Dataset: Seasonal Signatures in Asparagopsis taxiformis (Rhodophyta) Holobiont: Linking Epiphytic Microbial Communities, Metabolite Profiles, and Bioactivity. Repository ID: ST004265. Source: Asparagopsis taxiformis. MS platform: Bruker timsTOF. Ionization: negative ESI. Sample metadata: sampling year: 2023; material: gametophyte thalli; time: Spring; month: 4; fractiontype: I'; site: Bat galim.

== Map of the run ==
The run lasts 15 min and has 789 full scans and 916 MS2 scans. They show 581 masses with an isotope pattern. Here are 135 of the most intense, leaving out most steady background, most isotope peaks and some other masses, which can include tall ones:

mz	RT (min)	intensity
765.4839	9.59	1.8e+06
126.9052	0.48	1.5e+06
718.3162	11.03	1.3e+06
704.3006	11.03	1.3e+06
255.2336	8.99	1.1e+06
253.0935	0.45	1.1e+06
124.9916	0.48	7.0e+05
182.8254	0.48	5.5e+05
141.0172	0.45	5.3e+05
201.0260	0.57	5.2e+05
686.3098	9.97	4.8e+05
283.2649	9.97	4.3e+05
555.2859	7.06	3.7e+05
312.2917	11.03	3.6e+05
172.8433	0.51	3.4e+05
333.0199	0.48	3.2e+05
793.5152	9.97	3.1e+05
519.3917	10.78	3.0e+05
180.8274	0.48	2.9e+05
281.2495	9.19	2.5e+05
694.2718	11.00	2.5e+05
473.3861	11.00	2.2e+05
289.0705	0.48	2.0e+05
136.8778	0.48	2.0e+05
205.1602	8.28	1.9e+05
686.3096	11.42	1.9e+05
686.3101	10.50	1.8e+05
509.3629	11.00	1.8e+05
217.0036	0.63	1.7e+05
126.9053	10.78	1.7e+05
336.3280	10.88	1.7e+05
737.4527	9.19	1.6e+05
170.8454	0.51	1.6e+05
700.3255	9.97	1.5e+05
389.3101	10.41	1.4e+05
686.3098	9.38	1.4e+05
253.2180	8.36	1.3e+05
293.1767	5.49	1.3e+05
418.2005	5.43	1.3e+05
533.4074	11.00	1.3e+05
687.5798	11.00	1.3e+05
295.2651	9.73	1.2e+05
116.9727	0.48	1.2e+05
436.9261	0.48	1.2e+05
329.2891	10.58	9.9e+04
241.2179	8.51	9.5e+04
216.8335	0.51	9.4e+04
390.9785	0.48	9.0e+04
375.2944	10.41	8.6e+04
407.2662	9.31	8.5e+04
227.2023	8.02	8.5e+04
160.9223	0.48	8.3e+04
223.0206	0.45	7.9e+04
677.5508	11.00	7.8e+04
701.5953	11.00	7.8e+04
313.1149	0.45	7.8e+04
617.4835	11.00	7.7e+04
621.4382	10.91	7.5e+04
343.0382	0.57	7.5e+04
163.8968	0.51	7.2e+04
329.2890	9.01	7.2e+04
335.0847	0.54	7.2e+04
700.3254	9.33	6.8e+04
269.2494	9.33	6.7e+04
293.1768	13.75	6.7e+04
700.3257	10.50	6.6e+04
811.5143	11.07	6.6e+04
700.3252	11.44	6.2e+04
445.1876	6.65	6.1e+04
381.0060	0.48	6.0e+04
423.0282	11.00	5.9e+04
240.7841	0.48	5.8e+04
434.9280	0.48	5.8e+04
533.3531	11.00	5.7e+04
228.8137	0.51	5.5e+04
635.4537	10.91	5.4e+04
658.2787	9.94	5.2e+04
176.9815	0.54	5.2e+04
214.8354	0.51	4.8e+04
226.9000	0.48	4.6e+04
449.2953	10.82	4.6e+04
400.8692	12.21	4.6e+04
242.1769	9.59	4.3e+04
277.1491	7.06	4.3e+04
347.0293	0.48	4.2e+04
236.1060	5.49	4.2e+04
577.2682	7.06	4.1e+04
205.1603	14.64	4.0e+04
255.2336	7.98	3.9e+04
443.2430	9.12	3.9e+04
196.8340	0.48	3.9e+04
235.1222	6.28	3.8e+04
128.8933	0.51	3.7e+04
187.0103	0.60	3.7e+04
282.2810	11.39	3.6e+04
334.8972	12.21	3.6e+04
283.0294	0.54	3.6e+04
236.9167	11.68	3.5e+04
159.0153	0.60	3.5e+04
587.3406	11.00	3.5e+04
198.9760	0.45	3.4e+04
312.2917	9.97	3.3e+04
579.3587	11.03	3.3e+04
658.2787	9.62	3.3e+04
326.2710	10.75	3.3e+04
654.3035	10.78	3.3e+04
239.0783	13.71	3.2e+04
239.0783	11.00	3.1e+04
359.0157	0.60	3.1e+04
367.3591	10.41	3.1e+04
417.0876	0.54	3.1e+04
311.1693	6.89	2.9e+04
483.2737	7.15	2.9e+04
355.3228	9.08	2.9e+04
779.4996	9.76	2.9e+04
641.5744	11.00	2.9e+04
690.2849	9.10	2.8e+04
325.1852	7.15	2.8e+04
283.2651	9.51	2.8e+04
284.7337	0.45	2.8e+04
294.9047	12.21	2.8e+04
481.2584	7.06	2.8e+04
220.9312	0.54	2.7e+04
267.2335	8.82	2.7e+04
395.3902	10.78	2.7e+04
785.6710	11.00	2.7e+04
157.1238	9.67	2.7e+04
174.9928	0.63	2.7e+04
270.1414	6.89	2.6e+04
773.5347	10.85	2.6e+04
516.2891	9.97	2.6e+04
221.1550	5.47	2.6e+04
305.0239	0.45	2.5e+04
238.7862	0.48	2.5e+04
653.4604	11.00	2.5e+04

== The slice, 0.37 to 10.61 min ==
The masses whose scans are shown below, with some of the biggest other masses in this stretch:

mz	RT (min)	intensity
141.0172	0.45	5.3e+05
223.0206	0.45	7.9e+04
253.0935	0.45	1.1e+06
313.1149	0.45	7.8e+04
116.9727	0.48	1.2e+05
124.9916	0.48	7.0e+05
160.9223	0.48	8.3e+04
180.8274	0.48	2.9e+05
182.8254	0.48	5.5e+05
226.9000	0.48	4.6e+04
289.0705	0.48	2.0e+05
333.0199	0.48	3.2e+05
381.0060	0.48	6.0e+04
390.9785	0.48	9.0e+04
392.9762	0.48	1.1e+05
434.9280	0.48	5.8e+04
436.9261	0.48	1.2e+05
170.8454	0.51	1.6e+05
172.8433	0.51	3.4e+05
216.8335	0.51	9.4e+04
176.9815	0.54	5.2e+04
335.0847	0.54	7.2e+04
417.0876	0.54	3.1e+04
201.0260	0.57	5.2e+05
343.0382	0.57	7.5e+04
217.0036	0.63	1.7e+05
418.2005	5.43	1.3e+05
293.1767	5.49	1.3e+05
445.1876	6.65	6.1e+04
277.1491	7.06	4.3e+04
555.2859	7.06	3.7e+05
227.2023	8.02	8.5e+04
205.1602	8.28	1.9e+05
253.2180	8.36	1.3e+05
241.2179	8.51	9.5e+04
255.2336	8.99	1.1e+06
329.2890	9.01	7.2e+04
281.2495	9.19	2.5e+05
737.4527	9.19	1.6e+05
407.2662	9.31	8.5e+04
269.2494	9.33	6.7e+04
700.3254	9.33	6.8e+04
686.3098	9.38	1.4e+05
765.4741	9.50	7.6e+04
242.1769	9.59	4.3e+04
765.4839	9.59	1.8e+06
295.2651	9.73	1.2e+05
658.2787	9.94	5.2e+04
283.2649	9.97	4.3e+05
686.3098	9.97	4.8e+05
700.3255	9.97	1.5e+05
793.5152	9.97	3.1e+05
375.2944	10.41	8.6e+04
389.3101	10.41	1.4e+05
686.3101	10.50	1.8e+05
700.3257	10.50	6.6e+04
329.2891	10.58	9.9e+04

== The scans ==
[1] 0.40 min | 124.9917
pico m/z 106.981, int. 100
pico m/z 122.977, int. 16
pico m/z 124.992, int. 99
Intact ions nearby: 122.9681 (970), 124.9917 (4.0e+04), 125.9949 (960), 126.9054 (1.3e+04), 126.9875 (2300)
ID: Ion C2H5O4S-, likely [M-H]- of C2H6O4S; structure open.
Fragment ions: 106.981: C2H3O3S- | 124.992: C2H5O4S- precursor
Structure candidates for C2H6O4S [M-H]-, most likely first: Isethionic acid, O=S(=O)(O)CCO: 50% | 1-hydroxyethane-1-sulfonic acid, CC(O)S(=O)(=O)O: 5% | none of these: 45%

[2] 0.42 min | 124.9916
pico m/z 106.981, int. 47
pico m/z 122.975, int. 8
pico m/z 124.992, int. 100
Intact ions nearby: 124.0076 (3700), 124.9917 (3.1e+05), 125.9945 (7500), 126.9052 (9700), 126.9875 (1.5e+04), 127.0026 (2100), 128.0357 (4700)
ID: Ion C2H5O4S-, likely [M-H]- of C2H6O4S; structure open.
Fragment ions: 106.981: C2H3O3S- | 124.992: C2H5O4S- precursor
Structure candidates for C2H6O4S [M-H]-, most likely first: Isethionic acid, O=S(=O)(O)CCO: 50% | 1-hydroxyethane-1-sulfonic acid, CC(O)S(=O)(=O)O: 5% | none of these: 45%

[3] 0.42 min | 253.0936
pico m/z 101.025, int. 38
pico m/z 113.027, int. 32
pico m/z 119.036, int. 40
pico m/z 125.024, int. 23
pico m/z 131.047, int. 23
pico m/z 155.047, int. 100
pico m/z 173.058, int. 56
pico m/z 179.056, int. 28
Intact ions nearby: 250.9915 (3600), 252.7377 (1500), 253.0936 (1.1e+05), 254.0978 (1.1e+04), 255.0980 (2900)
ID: Ion formula probably C9H17O8-. Much of the strong signal is not assigned to this ion.

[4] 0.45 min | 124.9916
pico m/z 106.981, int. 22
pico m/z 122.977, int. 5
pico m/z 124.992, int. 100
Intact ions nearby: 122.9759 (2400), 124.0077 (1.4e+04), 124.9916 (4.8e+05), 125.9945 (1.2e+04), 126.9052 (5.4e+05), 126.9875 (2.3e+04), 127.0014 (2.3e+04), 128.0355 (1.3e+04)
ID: Ion C2H5O4S-, likely [M-H]- of C2H6O4S; structure open.
Fragment ions: 106.981: C2H3O3S- | 124.992: C2H5O4S- precursor
Structure candidates for C2H6O4S [M-H]-, most likely first: Isethionic acid, O=S(=O)(O)CCO: 50% | 1-hydroxyethane-1-sulfonic acid, CC(O)S(=O)(=O)O: 5% | none of these: 45%

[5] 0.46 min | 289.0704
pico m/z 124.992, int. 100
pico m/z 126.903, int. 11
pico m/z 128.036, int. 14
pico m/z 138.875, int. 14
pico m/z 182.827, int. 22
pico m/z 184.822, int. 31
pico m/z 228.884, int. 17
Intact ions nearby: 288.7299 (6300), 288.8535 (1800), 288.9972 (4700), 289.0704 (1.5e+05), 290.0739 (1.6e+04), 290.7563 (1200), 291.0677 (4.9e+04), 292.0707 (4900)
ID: Ion formula C9H18ClO8-; adduct and structure open. Another ion of the same compound would help confirm this. Much of the strong signal is not assigned to this ion.

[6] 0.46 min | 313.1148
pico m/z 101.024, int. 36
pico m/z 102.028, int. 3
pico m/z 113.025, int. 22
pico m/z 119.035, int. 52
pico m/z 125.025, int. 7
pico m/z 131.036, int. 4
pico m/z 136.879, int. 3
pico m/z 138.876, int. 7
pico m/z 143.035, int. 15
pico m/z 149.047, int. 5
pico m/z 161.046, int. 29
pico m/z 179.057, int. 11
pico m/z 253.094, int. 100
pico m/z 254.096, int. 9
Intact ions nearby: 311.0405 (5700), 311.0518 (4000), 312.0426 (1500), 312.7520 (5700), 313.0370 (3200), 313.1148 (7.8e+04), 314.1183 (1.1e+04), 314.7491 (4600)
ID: Ion C11H21O10-, likely [M+CH3COO]- of C9H18O8; structure open.
Fragment ions: 101.024: C4H5O3- | 113.025: C5H5O3- | 119.035: C4H7O4- | 125.025: C6H5O3- | 131.036: C5H7O4- | 143.035: C6H7O4- | 161.046: C6H9O5- | 179.057: C6H11O6- | 253.094: C9H17O8-
Structure candidates for C9H18O8 [M+CH3COO]-, most likely first: 3-(2,3-dihydroxypropoxy)-6-(hydroxymethyl)oxane-2,4,5-triol, OCC(O)COC1C(O)OC(CO)C(O)C1O: 19% | OCC(O)COC1OC(CO)C(O)C(O)C1O: 12% | 2-(alpha-galactosyl)glycerol, OCC(CO)OC1OC(CO)C(O)C(O)C1O: 9% | 6-(2,3-dihydroxypropoxymethyl)oxane-2,3,4,5-tetrol, OCC(O)COCC1OC(O)C(O)C(O)C1O: 3% | none of these: 57%

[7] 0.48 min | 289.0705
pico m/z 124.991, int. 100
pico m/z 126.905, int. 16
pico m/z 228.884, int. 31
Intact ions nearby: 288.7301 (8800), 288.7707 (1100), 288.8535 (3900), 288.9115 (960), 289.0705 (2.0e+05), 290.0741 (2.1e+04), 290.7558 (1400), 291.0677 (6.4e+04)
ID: Appears at about the same time as scan 6, and the two masses fit one molecule, C9H18O8, as [M+CH3COO]- there and [M+Cl]- here. That would make the ion C9H18ClO8-.

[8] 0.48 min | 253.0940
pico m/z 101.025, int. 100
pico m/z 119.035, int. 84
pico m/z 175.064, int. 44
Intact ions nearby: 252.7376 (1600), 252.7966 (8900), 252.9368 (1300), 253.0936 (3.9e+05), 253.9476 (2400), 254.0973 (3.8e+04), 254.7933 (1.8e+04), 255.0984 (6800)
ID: Comes out with scan 6, and together they fit one molecule, C9H18O8, as [M+CH3COO]- there and [M-H]- here. That would make the ion C9H17O8-.
Fragment ions: 101.025: C4H5O3- | 119.035: C4H7O4-

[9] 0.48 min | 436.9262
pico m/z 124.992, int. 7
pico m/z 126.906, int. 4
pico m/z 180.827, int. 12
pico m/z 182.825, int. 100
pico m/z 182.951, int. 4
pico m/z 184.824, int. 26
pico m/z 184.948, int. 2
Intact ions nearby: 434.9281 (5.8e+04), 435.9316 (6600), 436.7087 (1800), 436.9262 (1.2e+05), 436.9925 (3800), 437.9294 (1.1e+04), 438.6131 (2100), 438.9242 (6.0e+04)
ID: Reads as inorganic or metal-containing ion.

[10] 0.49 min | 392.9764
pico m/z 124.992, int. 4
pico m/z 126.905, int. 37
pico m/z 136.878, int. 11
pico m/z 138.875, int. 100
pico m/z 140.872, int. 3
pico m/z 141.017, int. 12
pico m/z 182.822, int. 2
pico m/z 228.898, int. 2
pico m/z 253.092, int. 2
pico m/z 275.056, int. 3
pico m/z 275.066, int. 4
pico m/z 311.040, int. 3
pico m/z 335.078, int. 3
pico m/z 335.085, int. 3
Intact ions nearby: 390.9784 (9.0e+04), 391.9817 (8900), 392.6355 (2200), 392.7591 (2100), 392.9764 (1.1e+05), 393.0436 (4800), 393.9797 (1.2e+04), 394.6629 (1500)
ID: Reads as inorganic or metal-containing ion.

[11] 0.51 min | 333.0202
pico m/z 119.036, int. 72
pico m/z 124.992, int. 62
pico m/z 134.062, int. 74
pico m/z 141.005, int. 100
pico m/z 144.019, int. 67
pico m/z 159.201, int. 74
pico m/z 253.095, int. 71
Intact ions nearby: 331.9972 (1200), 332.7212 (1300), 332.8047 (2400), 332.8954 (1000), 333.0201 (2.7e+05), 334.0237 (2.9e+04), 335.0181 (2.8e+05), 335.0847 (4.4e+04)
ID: Ion formula probably C9H18BrO8-. A better scan would help confirm this. Much of the strong signal is not assigned to this ion.

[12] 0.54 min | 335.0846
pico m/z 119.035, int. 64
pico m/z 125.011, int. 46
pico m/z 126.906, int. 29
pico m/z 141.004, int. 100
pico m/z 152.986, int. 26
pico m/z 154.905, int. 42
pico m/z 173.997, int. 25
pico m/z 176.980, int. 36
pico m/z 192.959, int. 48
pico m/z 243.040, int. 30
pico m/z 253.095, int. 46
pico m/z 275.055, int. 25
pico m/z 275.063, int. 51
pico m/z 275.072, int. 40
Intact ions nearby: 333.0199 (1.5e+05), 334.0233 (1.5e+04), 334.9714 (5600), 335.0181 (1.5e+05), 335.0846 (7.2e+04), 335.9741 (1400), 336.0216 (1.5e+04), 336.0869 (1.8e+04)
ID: Ranked ion formulas (unconfirmed): C10H15N4O9-, score 0.17. Precursor loses C2H4O2 to 275.063. The spectrum may be mixed.

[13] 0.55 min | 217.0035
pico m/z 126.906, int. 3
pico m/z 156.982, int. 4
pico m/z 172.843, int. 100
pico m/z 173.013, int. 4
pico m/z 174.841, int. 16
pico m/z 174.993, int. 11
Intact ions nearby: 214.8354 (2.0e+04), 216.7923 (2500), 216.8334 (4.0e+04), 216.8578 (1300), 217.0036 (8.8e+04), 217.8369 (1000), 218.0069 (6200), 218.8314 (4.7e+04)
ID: Reads as inorganic or metal-containing ion.

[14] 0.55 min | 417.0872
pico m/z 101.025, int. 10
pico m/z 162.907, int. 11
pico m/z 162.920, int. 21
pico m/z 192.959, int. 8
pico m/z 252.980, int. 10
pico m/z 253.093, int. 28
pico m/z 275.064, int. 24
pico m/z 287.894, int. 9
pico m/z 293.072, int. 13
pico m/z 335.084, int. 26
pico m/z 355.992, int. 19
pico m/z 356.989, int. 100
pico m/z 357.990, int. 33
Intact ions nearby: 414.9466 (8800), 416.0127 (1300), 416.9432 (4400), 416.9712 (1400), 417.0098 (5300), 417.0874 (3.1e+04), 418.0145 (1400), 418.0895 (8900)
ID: Reads as inorganic or metal-containing ion.

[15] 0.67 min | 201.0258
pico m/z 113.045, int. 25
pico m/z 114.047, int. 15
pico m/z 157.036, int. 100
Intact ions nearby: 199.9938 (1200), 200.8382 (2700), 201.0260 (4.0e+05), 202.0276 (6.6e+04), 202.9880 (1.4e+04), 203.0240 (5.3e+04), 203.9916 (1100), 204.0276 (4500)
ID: Ion formula probably C5H5N4O5-. A better scan would help confirm this.
Fragment ions: 157.036: C4H5N4O3-

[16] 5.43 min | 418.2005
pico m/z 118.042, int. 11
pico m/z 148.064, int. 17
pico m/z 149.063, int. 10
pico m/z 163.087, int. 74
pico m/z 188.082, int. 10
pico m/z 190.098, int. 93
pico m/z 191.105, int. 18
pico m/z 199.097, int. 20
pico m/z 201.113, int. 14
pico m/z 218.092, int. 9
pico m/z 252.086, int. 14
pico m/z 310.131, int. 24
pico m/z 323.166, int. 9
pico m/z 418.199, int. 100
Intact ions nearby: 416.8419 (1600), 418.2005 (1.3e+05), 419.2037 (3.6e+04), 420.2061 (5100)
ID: Ion C22H24N7O2-, likely [M-H]- of C22H25N7O2; structure open.
Fragment ions: 118.042: C6H4N3- | 148.064: C6H6N5- | 163.087: C9H11N2O- | 188.082: C8H8N6-• | 190.098: C10H12N3O- | 191.105: C8H11N6- | 310.131: C16H16N5O2- | 418.199: C22H24N7O2- precursor

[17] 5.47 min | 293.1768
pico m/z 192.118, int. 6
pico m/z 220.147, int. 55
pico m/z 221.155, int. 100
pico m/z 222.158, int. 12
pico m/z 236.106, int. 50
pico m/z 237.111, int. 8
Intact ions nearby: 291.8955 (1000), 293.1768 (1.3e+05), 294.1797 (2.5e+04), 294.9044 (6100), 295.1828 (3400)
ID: Tentatively CC(C)(C)C1=CC(O)(CCC(=O)O)C=C(C(C)(C)C)C1=O or a related isomer (C17H26O4, [M-H]-). Class: Prenol lipids.
Fragment ions: 220.147: C14H20O2-• | 221.155: C14H21O2- | 236.106: C13H16O4-•
Structure candidates for C17H26O4 [M-H]-, most likely first: CC(C)(C)C1=CC(O)(CCC(=O)O)C=C(C(C)(C)C)C1=O: 44% | 2-(3,5-ditert-butyl-4-hydroxyphenoxy)propanoic acid, CC(Oc1cc(C(C)(C)C)c(O)c(C(C)(C)C)c1)C(=O)O: 10% | none of these: 46%

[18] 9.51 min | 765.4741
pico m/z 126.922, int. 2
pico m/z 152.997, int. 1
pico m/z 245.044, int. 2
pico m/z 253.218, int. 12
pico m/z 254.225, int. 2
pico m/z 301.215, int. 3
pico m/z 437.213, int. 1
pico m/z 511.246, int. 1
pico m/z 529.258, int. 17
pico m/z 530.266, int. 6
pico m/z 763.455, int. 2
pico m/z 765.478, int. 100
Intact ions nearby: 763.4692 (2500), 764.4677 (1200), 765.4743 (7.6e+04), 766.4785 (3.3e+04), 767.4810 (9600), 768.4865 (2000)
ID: Level 3: C42H71O10P | [M-H]- | PG 36:6 or isomer. (phosphatidylglycerol (or its isomer BMP)).
Fragment ions: 152.997: C3H6O5P- | 245.044: C6H14O8P- | 253.218: C16H29O2- | 529.258: C26H42O9P- | 765.478: C42H70O10P- precursor

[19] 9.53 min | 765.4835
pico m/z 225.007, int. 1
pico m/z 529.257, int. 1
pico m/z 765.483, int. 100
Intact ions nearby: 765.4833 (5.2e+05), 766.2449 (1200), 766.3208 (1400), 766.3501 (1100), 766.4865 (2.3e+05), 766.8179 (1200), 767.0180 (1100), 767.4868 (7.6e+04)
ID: Ion formula C39H73O12S-; adduct and structure open. A better scan would help confirm this.

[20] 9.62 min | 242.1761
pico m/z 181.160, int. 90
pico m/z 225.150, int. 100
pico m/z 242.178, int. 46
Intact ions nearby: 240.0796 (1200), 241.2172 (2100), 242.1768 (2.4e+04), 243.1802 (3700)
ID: Ion C13H24NO3-, likely [M-H]- of C13H25NO3; structure open. Class: Fatty Acyls.
Fragment ions: 181.160: C12H21O- | 225.150: C13H21O3- | 242.178: C13H24NO3- precursor
Structure candidates for C13H25NO3 [M-H]-, most likely first: 13-amino-13-oxotridecanoic acid, NC(=O)CCCCCCCCCCCC(=O)O (in silico): 17% | none of these: 83%

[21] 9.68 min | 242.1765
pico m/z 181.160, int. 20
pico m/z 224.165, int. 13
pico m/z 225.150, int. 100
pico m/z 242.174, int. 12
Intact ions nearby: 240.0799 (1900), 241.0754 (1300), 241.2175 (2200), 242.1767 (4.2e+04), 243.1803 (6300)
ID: Ion C13H24NO3-, likely [M-H]- of C13H25NO3; structure open. Class: Fatty Acyls.
Fragment ions: 181.160: C12H21O- | 224.165: C13H22NO2- | 225.150: C13H21O3- | 242.174: C13H24NO3- precursor
Structure candidates for C13H25NO3 [M-H]-, most likely first: 13-amino-13-oxotridecanoic acid, NC(=O)CCCCCCCCCCCC(=O)O (in silico): 17% | none of these: 83%

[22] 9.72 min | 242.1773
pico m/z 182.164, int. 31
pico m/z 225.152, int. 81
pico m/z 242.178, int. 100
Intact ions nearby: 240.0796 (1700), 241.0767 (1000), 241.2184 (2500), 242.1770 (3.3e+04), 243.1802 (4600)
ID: Ion formula C13H24NO3-; adduct and structure open. A better scan would help confirm this.

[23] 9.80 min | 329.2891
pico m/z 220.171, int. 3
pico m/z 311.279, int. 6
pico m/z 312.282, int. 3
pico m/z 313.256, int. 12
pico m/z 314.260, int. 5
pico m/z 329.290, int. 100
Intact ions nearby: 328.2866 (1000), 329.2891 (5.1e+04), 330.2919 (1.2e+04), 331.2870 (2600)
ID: Ion formula probably C20H41OS-. A better scan would help confirm this.
Fragment ions: 311.279: C20H39S- | 313.256: C19H37OS- | 329.290: C20H41OS- precursor

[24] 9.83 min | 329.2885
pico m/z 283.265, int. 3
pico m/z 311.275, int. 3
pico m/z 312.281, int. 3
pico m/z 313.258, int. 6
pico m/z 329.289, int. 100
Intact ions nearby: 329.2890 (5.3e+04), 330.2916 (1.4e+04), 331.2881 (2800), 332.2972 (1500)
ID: Ion formula probably C20H41OS-. A better scan would help confirm this.

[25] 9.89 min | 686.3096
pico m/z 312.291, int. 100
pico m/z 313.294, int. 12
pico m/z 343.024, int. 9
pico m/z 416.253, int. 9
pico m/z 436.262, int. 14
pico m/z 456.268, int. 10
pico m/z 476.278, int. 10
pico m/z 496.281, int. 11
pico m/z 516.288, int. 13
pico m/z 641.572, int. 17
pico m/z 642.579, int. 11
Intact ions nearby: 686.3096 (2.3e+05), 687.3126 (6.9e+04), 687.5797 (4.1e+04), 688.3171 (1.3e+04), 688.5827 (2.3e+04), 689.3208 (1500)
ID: Ranked ion formulas (unconfirmed): C38H44N3O9-, score 0.13.

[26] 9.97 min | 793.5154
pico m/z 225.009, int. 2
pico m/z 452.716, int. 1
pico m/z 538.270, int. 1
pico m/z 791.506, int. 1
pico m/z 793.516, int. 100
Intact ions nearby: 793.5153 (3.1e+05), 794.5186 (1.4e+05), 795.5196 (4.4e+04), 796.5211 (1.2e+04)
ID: Ion formula probably C41H77O12S-. A better scan would help confirm this.

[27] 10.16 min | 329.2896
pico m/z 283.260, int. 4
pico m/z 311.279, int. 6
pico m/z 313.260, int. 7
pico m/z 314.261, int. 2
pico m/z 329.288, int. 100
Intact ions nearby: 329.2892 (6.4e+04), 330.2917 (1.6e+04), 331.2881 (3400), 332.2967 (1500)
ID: Ion formula probably C20H41OS-. A better scan would help confirm this.

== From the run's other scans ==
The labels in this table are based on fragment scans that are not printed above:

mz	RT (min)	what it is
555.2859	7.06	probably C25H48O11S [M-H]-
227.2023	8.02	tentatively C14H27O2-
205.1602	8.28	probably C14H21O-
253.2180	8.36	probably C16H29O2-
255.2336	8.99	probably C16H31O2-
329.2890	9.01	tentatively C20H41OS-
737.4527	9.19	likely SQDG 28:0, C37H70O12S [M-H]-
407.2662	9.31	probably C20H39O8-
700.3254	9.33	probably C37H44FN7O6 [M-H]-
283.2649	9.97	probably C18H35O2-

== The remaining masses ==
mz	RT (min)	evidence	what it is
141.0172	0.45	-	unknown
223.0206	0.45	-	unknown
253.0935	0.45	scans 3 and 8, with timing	probably [M-H]- of the molecule that gives 313.1149 (C9H18O8)
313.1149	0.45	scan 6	probably C9H18O8 [M+CH3COO]-
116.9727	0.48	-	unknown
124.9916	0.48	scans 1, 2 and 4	probably C2H6O4S [M-H]-
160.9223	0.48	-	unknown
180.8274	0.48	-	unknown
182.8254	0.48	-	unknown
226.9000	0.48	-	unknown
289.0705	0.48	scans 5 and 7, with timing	probably [M+Cl]- of the molecule that gives 313.1149 (C9H18O8)
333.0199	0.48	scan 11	tentatively C9H18BrO8- (the spectrum may be mixed)
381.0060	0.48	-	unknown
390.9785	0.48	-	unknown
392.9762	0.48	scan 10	probably an inorganic or metal-containing ion
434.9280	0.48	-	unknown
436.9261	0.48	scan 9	probably an inorganic or metal-containing ion
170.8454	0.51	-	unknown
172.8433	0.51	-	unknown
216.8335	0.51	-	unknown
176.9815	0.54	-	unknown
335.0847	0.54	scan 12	unknown
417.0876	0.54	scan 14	probably an inorganic or metal-containing ion
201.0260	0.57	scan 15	tentatively C5H5N4O5-
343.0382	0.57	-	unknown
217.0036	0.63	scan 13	probably an inorganic or metal-containing ion
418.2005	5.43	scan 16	probably C22H25N7O2 [M-H]-
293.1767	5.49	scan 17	tentatively CC(C)(C)C1=CC(O)(CCC(=O)O)C=C(C(C)(C)C)C1=O or an isomer, C17H26O4 [M-H]-, usually a lab contaminant
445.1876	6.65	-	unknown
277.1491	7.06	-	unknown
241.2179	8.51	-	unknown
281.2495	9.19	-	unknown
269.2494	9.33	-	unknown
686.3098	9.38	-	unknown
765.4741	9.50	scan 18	tentatively PG 36:6 or an isomer, C42H71O10P [M-H]-
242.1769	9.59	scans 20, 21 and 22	probably C13H25NO3 [M-H]-
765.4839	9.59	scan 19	probably C39H73O12S-
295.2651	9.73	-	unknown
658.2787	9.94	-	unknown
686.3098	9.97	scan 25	unknown
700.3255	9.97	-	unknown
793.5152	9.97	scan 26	tentatively C41H77O12S-
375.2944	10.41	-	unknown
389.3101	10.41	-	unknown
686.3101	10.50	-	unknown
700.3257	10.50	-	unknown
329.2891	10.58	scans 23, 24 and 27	tentatively C20H41OS-

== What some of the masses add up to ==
- At 0.45 min, 3 masses probably come from one molecule, C9H18O8: 313.1149 [M+CH3COO]-, 253.0935 [M-H]- and 289.0705 [M+Cl]-.